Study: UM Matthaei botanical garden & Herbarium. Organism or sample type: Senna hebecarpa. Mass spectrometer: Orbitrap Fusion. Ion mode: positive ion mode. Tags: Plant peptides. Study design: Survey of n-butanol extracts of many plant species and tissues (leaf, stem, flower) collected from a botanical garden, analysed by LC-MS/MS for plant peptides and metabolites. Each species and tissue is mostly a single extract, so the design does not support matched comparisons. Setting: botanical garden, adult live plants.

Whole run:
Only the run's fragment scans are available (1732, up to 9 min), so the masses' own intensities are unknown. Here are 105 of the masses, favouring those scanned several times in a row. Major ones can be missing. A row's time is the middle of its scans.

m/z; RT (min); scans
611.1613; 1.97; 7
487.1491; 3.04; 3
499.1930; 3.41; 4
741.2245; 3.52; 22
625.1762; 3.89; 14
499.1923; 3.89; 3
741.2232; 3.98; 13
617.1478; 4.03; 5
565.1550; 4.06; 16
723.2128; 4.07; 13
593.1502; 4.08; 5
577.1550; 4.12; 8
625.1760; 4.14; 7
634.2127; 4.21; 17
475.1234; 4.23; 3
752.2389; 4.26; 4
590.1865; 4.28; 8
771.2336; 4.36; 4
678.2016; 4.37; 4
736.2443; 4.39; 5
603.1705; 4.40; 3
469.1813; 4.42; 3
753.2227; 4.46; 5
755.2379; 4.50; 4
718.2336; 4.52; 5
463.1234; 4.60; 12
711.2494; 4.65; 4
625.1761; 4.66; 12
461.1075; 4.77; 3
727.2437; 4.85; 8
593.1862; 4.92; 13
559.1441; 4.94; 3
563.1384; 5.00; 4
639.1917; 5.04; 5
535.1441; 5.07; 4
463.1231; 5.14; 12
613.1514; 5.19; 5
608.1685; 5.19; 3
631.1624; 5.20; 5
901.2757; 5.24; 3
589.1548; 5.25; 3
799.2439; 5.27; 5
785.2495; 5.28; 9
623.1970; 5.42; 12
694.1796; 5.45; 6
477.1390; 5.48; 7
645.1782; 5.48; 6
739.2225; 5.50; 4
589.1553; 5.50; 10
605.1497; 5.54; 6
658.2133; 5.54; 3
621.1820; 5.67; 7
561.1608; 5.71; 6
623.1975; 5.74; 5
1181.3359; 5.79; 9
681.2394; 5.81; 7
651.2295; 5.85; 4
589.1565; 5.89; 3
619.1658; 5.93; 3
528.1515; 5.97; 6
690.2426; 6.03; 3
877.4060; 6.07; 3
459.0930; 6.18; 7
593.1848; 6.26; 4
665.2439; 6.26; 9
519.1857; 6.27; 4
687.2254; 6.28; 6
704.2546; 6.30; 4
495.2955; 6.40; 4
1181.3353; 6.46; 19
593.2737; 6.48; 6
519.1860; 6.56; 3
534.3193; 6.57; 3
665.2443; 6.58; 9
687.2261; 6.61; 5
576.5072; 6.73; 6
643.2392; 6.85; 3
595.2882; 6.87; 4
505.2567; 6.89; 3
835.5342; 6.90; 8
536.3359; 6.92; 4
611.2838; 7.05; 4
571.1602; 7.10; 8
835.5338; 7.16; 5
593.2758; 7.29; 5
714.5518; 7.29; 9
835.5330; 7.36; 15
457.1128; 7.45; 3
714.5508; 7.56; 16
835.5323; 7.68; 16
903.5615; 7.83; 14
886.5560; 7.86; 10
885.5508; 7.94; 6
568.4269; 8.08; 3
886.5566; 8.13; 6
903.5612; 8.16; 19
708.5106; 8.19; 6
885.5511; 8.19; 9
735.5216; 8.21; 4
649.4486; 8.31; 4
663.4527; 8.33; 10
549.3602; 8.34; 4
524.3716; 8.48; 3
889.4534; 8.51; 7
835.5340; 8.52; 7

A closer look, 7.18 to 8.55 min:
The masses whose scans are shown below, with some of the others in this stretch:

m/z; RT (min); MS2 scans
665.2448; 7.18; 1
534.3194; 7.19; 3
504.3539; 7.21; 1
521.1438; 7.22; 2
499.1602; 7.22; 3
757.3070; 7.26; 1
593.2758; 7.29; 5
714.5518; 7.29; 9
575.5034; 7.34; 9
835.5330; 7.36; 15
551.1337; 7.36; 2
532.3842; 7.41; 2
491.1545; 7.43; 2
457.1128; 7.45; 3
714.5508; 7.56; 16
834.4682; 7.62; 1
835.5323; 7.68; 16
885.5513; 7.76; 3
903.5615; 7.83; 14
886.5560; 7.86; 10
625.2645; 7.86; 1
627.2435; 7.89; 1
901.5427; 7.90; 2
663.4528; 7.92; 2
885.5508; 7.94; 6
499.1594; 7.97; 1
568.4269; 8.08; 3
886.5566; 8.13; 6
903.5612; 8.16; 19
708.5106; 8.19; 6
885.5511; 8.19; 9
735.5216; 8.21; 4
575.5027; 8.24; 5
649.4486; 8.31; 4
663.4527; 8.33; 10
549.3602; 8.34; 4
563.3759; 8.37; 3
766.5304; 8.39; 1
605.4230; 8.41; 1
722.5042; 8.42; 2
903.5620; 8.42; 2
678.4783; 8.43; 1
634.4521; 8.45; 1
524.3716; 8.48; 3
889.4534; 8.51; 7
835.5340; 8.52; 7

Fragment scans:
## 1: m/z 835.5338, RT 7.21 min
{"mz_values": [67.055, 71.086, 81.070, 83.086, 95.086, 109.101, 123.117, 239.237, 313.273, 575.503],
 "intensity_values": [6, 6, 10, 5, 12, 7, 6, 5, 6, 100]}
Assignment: Likely formula C43H79O13P ([M+H]+, ion C43H80O13P+). Likely class: Glycerophospholipids.
Peak formulas, by exact mass: 575.503 C37H67O4+; 313.273 C19H37O3+; 239.237 C16H31O+; 123.117 C9H15+; 109.101 C8H13+; 95.086 C7H11+; 83.086 C6H11+; 81.070 C6H9+; 71.086 C5H11+; 67.055 C5H7+

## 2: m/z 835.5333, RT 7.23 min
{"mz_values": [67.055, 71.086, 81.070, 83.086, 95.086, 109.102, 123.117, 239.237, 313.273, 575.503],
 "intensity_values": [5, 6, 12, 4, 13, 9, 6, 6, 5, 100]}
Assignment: Likely formula C43H79O13P ([M+H]+, ion C43H80O13P+). Likely class: Glycerophospholipids.
Peak formulas, by exact mass: 575.503 C37H67O4+; 313.273 C19H37O3+; 239.237 C16H31O+; 123.117 C9H15+; 109.102 C8H13+; 95.086 C7H11+; 83.086 C6H11+; 81.070 C6H9+; 71.086 C5H11+; 67.055 C5H7+

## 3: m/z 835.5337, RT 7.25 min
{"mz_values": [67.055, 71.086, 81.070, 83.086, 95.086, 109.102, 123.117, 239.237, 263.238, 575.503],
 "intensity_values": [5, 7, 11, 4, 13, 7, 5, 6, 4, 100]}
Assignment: Likely formula C43H79O13P ([M+H]+, ion C43H80O13P+).
Peak formulas, by exact mass: 575.503 C37H67O4+; 263.238 C18H31O+; 239.237 C16H31O+; 123.117 C9H15+; 109.102 C8H13+; 95.086 C7H11+; 83.086 C6H11+; 81.070 C6H9+; 71.086 C5H11+; 67.055 C5H7+

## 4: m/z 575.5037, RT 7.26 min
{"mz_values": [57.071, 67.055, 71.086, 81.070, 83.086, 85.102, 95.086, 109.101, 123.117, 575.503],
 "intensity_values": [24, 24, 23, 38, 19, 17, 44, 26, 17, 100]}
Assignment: Ion formula C37H67O4+; adduct and structure open.
Peak formulas, by exact mass: 575.503 precursor; 123.117 C9H15+; 109.101 C8H13+; 95.086 C7H11+; 85.102 C6H13+; 83.086 C6H11+; 81.070 C6H9+; 71.086 C5H11+; 67.055 C5H7+; 57.071 C4H9+

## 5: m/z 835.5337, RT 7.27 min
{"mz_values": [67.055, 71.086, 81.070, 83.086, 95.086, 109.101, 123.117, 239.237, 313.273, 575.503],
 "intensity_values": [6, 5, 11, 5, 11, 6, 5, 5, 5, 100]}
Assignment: Likely formula C43H79O13P ([M+H]+, ion C43H80O13P+). Likely class: Glycerophospholipids.
Peak formulas, by exact mass: 575.503 C37H67O4+; 313.273 C19H37O3+; 239.237 C16H31O+; 123.117 C9H15+; 109.101 C8H13+; 95.086 C7H11+; 83.086 C6H11+; 81.070 C6H9+; 71.086 C5H11+; 67.055 C5H7+

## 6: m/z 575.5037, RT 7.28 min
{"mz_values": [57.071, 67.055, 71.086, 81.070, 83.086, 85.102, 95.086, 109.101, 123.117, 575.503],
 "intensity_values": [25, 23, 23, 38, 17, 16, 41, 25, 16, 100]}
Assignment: Ion formula C37H67O4+; adduct and structure open.
Peak formulas, by exact mass: 575.503 precursor; 123.117 C9H15+; 109.101 C8H13+; 95.086 C7H11+; 85.102 C6H13+; 83.086 C6H11+; 81.070 C6H9+; 71.086 C5H11+; 67.055 C5H7+; 57.071 C4H9+

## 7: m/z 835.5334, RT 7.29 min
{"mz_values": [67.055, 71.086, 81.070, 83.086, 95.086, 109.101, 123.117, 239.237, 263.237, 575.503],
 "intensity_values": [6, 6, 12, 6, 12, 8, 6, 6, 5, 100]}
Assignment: Likely formula C43H79O13P ([M+H]+, ion C43H80O13P+).
Peak formulas, by exact mass: 575.503 C37H67O4+; 263.237 C18H31O+; 239.237 C16H31O+; 123.117 C9H15+; 109.101 C8H13+; 95.086 C7H11+; 83.086 C6H11+; 81.070 C6H9+; 71.086 C5H11+; 67.055 C5H7+

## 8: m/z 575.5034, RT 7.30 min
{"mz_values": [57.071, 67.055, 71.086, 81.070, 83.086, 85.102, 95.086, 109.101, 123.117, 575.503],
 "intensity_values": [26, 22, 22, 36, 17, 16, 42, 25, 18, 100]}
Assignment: Ion formula C37H67O4+; adduct and structure open.
Peak formulas, by exact mass: 575.503 precursor; 123.117 C9H15+; 109.101 C8H13+; 95.086 C7H11+; 85.102 C6H13+; 83.086 C6H11+; 81.070 C6H9+; 71.086 C5H11+; 67.055 C5H7+; 57.071 C4H9+

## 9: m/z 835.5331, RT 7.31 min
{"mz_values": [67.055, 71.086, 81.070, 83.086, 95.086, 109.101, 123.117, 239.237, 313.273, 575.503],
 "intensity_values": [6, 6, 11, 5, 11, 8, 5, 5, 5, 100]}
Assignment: Likely formula C43H79O13P ([M+H]+, ion C43H80O13P+).
Peak formulas, by exact mass: 575.503 C37H67O4+; 313.273 C19H37O3+; 239.237 C16H31O+; 123.117 C9H15+; 109.101 C8H13+; 95.086 C7H11+; 83.086 C6H11+; 81.070 C6H9+; 71.086 C5H11+; 67.055 C5H7+

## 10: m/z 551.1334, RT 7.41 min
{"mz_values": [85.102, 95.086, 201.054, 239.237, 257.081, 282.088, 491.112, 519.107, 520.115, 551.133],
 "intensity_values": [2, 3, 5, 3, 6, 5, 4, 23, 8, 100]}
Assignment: Ranked ion formulas (unconfirmed): C32H23O9+ 0.73; C20H27N2O16+ 0.17. Top candidate: [M+H]+ of C32H22O9. If C32H23O9+: assigned ions: 519.107 C31H19O8+, 491.112 C30H19O7+, 257.081 C15H13O4+, 201.054 C12H9O3+. Neutral losses: CH4O to 519.107, C2H4O2 to 491.112.

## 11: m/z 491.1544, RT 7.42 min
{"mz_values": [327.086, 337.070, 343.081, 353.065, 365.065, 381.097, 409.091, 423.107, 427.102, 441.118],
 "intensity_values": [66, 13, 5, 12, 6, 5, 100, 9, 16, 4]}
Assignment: Likely formula C24H26O11 ([M+H]+, ion C24H27O11+).
Peak formulas, by exact mass: 427.102 C22H19O9+; 423.107 C23H19O8+; 409.091 C22H17O8+; 381.097 C21H17O7+; 343.081 C18H15O7+ (C6H12O4 lost); 327.086 C18H15O6+ (C6H12O5 lost)

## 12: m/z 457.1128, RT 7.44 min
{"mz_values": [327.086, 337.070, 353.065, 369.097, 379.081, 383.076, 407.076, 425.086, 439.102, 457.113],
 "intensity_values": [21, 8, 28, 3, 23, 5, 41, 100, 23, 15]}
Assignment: Likely formula C23H20O10 ([M+H]+, ion C23H21O10+).
Peak formulas, by exact mass: 457.113 precursor; 439.102 C23H19O9+ (H2O lost); 425.086 C22H17O9+ (CH4O lost); 407.076 C22H15O8+; 383.076 C20H15O8+ (C3H6O2 lost); 379.081 C21H15O7+ (C2H6O3 lost); 353.065 C19H13O7+ (C4H8O3 lost); 337.070 C19H13O6+ (C4H8O4 lost); 327.086 C18H15O6+ (C5H6O4 lost)

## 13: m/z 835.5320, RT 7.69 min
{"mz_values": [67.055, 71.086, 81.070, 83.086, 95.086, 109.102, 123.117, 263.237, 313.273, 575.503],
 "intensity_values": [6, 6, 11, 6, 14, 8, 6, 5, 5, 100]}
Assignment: Likely formula C43H79O13P ([M+H]+, ion C43H80O13P+). Likely class: Glycerophospholipids.
Peak formulas, by exact mass: 575.503 C37H67O4+; 313.273 C19H37O3+; 263.237 C18H31O+; 123.117 C9H15+; 109.102 C8H13+; 95.086 C7H11+; 83.086 C6H11+; 81.070 C6H9+; 71.086 C5H11+; 67.055 C5H7+

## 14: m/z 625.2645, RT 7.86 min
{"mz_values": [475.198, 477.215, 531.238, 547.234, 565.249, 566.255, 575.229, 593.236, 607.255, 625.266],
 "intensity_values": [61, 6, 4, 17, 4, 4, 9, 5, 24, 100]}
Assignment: Tentative composition C32H42NaO11+. This scan alone may not settle the call.
Peak formulas, by exact mass: 625.266 precursor; 607.255 C32H40NaO10+ (H2O lost); 593.236 C31H38NaO10+ (CH4O lost); 475.198 C25H31O9+ (C7H11NaO2 lost)

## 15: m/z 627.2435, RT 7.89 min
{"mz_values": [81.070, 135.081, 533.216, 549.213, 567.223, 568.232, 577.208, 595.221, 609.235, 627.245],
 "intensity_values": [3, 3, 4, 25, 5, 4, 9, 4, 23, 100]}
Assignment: Tentative composition C31H40NaO12+. This scan alone may not settle the call.
Peak formulas, by exact mass: 627.245 precursor; 568.232 C31H36O10+•; 135.081 C9H11O+; 81.070 C6H9+

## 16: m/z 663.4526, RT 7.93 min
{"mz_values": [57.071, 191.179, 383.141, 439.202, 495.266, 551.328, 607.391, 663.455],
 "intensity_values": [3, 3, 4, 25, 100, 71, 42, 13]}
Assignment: [M+H]+ of Tris(2,4-di-tert-butylphenyl)phosphate (C42H63O4P); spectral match. CC(C)(C)c1ccc(OP(=O)(Oc2ccc(C(C)(C)C)cc2C(C)(C)C)Oc2ccc(C(C)(C)C)cc2C(C)(C)C)c(C(C)(C)C)c1.
Peak formulas, by exact mass: 663.455 precursor; 607.391 C38H56O4P+ (C4H8 lost); 551.328 C34H48O4P+ (C8H16 lost); 495.266 C30H40O4P+ (C12H24 lost); 439.202 C26H32O4P+; 383.141 C22H24O4P+

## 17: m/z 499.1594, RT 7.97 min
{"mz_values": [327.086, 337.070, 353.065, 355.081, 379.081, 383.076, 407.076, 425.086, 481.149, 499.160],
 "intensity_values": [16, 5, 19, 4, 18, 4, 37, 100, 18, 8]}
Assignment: Tentative composition C26H27O10+.
Peak formulas, by exact mass: 499.160 precursor; 481.149 C26H25O9+ (H2O lost); 425.086 C22H17O9+ (C4H10O lost); 383.076 C20H15O8+ (C6H12O2 lost); 379.081 C21H15O7+ (C5H12O3 lost); 353.065 C19H13O7+ (C7H14O3 lost); 337.070 C19H13O6+ (C7H14O4 lost); 327.086 C18H15O6+ (C8H12O4 lost)

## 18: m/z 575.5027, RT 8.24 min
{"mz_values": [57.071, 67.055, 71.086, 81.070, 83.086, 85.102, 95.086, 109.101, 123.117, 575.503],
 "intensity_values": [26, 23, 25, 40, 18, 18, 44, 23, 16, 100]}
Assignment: Likely formula C37H68O5 ([M+H-H2O]+, ion C37H67O4+).
Peak formulas, by exact mass: 575.503 precursor; 123.117 C9H15+; 109.101 C8H13+; 95.086 C7H11+; 85.102 C6H13+; 83.086 C6H11+; 81.070 C6H9+; 71.086 C5H11+; 67.055 C5H7+; 57.071 C4H9+

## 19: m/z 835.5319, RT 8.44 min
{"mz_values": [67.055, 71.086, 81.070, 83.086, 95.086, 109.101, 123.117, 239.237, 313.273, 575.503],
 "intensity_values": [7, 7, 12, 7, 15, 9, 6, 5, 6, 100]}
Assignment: Likely formula C43H79O13P ([M+H]+, ion C43H80O13P+). Likely class: Glycerophospholipids.
Peak formulas, by exact mass: 575.503 C37H67O4+; 313.273 C19H37O3+; 239.237 C16H31O+; 123.117 C9H15+; 109.101 C8H13+; 95.086 C7H11+; 83.086 C6H11+; 81.070 C6H9+; 71.086 C5H11+; 67.055 C5H7+

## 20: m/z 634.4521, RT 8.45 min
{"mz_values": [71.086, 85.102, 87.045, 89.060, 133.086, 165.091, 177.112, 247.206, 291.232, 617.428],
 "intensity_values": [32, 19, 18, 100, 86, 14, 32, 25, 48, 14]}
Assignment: Level 2: Nonoxynol-9 | C33H60O10 | [M+NH4]+ | CCCCCCCCCc1ccc(OCCOCCOCCOCCOCCOCCOCCOCCOCCO)cc1.
Peak formulas, by exact mass: 617.428 C33H61O10+ (NH3 lost); 291.232 C19H31O2+ from *CCOCCOc1ccc(CCCCCCCCC)cc1; 247.206 C17H27O+ from *CCOc1ccc(CCCCCCCCC)cc1; 177.112 C8H17O4+ from *CCOCCOCCOCCO; 165.091 C10H13O2+; 133.086 C6H13O3+ from *CCOCCOCCO; 89.060 C4H9O2+ from *CCOCCO; 87.045 C4H7O2+; 85.102 C6H13+ from *CCCCCC; 71.086 C5H11+ from *CCCCC

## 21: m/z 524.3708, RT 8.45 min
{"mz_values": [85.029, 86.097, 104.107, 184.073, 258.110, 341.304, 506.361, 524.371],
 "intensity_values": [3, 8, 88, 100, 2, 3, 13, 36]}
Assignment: LPC 18:0, C26H54NO7P, [M+H]+; lysophosphatidylcholine by its class-specific fragments. The spectrum gives chain length, not branching or attachment site.
Peak formulas, by exact mass: 524.371 precursor; 506.361 C26H53NO6P+ (H2O lost); 184.073 C5H15NO4P+; 104.107 C5H14NO+; 86.097 C5H12N+

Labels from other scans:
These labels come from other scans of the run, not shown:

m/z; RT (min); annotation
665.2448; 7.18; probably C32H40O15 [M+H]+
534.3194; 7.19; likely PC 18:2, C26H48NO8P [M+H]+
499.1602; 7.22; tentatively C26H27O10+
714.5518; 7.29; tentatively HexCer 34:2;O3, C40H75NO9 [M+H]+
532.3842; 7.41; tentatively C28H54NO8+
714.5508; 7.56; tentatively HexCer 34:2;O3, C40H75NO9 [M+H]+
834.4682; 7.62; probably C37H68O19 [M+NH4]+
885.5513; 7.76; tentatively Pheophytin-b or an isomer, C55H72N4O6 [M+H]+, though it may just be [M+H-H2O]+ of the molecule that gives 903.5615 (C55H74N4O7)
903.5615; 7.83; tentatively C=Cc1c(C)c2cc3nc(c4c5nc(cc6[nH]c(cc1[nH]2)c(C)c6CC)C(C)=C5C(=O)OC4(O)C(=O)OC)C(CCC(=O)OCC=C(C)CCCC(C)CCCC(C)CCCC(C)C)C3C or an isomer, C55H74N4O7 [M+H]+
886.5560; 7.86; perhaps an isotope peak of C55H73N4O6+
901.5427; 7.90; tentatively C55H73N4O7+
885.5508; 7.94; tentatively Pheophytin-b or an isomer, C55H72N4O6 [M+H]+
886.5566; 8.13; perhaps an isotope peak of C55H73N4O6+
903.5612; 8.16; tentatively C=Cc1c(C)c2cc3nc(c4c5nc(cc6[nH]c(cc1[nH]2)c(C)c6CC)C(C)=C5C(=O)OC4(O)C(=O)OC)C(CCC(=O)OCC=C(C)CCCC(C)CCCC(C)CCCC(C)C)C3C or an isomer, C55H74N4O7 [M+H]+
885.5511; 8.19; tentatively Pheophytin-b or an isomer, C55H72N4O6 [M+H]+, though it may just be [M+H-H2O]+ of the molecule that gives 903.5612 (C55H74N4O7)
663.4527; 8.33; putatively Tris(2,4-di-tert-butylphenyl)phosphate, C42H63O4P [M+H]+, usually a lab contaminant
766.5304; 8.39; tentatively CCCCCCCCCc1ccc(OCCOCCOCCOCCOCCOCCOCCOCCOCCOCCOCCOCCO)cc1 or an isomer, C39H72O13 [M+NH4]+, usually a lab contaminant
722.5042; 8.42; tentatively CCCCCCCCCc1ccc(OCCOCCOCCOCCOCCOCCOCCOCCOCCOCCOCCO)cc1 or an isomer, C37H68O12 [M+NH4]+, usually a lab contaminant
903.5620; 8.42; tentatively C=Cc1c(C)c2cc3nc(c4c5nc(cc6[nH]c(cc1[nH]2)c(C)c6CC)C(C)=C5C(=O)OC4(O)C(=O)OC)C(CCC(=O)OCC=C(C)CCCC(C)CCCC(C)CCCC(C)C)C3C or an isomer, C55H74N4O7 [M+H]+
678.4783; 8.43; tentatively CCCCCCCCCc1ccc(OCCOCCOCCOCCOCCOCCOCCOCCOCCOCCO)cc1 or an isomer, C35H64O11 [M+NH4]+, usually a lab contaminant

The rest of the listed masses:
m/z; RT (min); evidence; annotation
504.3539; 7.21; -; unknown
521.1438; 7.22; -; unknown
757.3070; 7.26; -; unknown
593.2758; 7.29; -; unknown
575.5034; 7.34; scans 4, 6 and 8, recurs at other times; C37H67O4+ (perhaps background, or a peak's tail)
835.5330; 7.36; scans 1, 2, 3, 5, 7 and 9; probably C43H79O13P [M+H]+
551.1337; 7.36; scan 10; unknown
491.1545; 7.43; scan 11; probably C24H26O11 [M+H]+
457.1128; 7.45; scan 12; probably C23H20O10 [M+H]+
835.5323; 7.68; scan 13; probably C43H79O13P [M+H]+
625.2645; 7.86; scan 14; tentatively C32H42NaO11+
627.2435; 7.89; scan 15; tentatively C31H40NaO12+
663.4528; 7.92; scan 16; putatively Tris(2,4-di-tert-butylphenyl)phosphate, C42H63O4P [M+H]+, usually a lab contaminant
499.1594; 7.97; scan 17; tentatively C26H27O10+
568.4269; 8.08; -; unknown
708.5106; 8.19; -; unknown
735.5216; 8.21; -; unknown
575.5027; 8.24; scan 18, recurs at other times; probably C37H68O5 [M+H-H2O]+ (perhaps background, or a peak's tail)
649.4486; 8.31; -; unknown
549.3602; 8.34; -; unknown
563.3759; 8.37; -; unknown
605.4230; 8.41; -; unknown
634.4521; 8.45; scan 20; putatively Nonoxynol-9, C33H60O10 [M+NH4]+, usually a lab contaminant
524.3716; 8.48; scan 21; LPC 18:0, C26H54NO7P [M+H]+
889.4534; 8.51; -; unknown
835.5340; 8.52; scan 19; probably C43H79O13P [M+H]+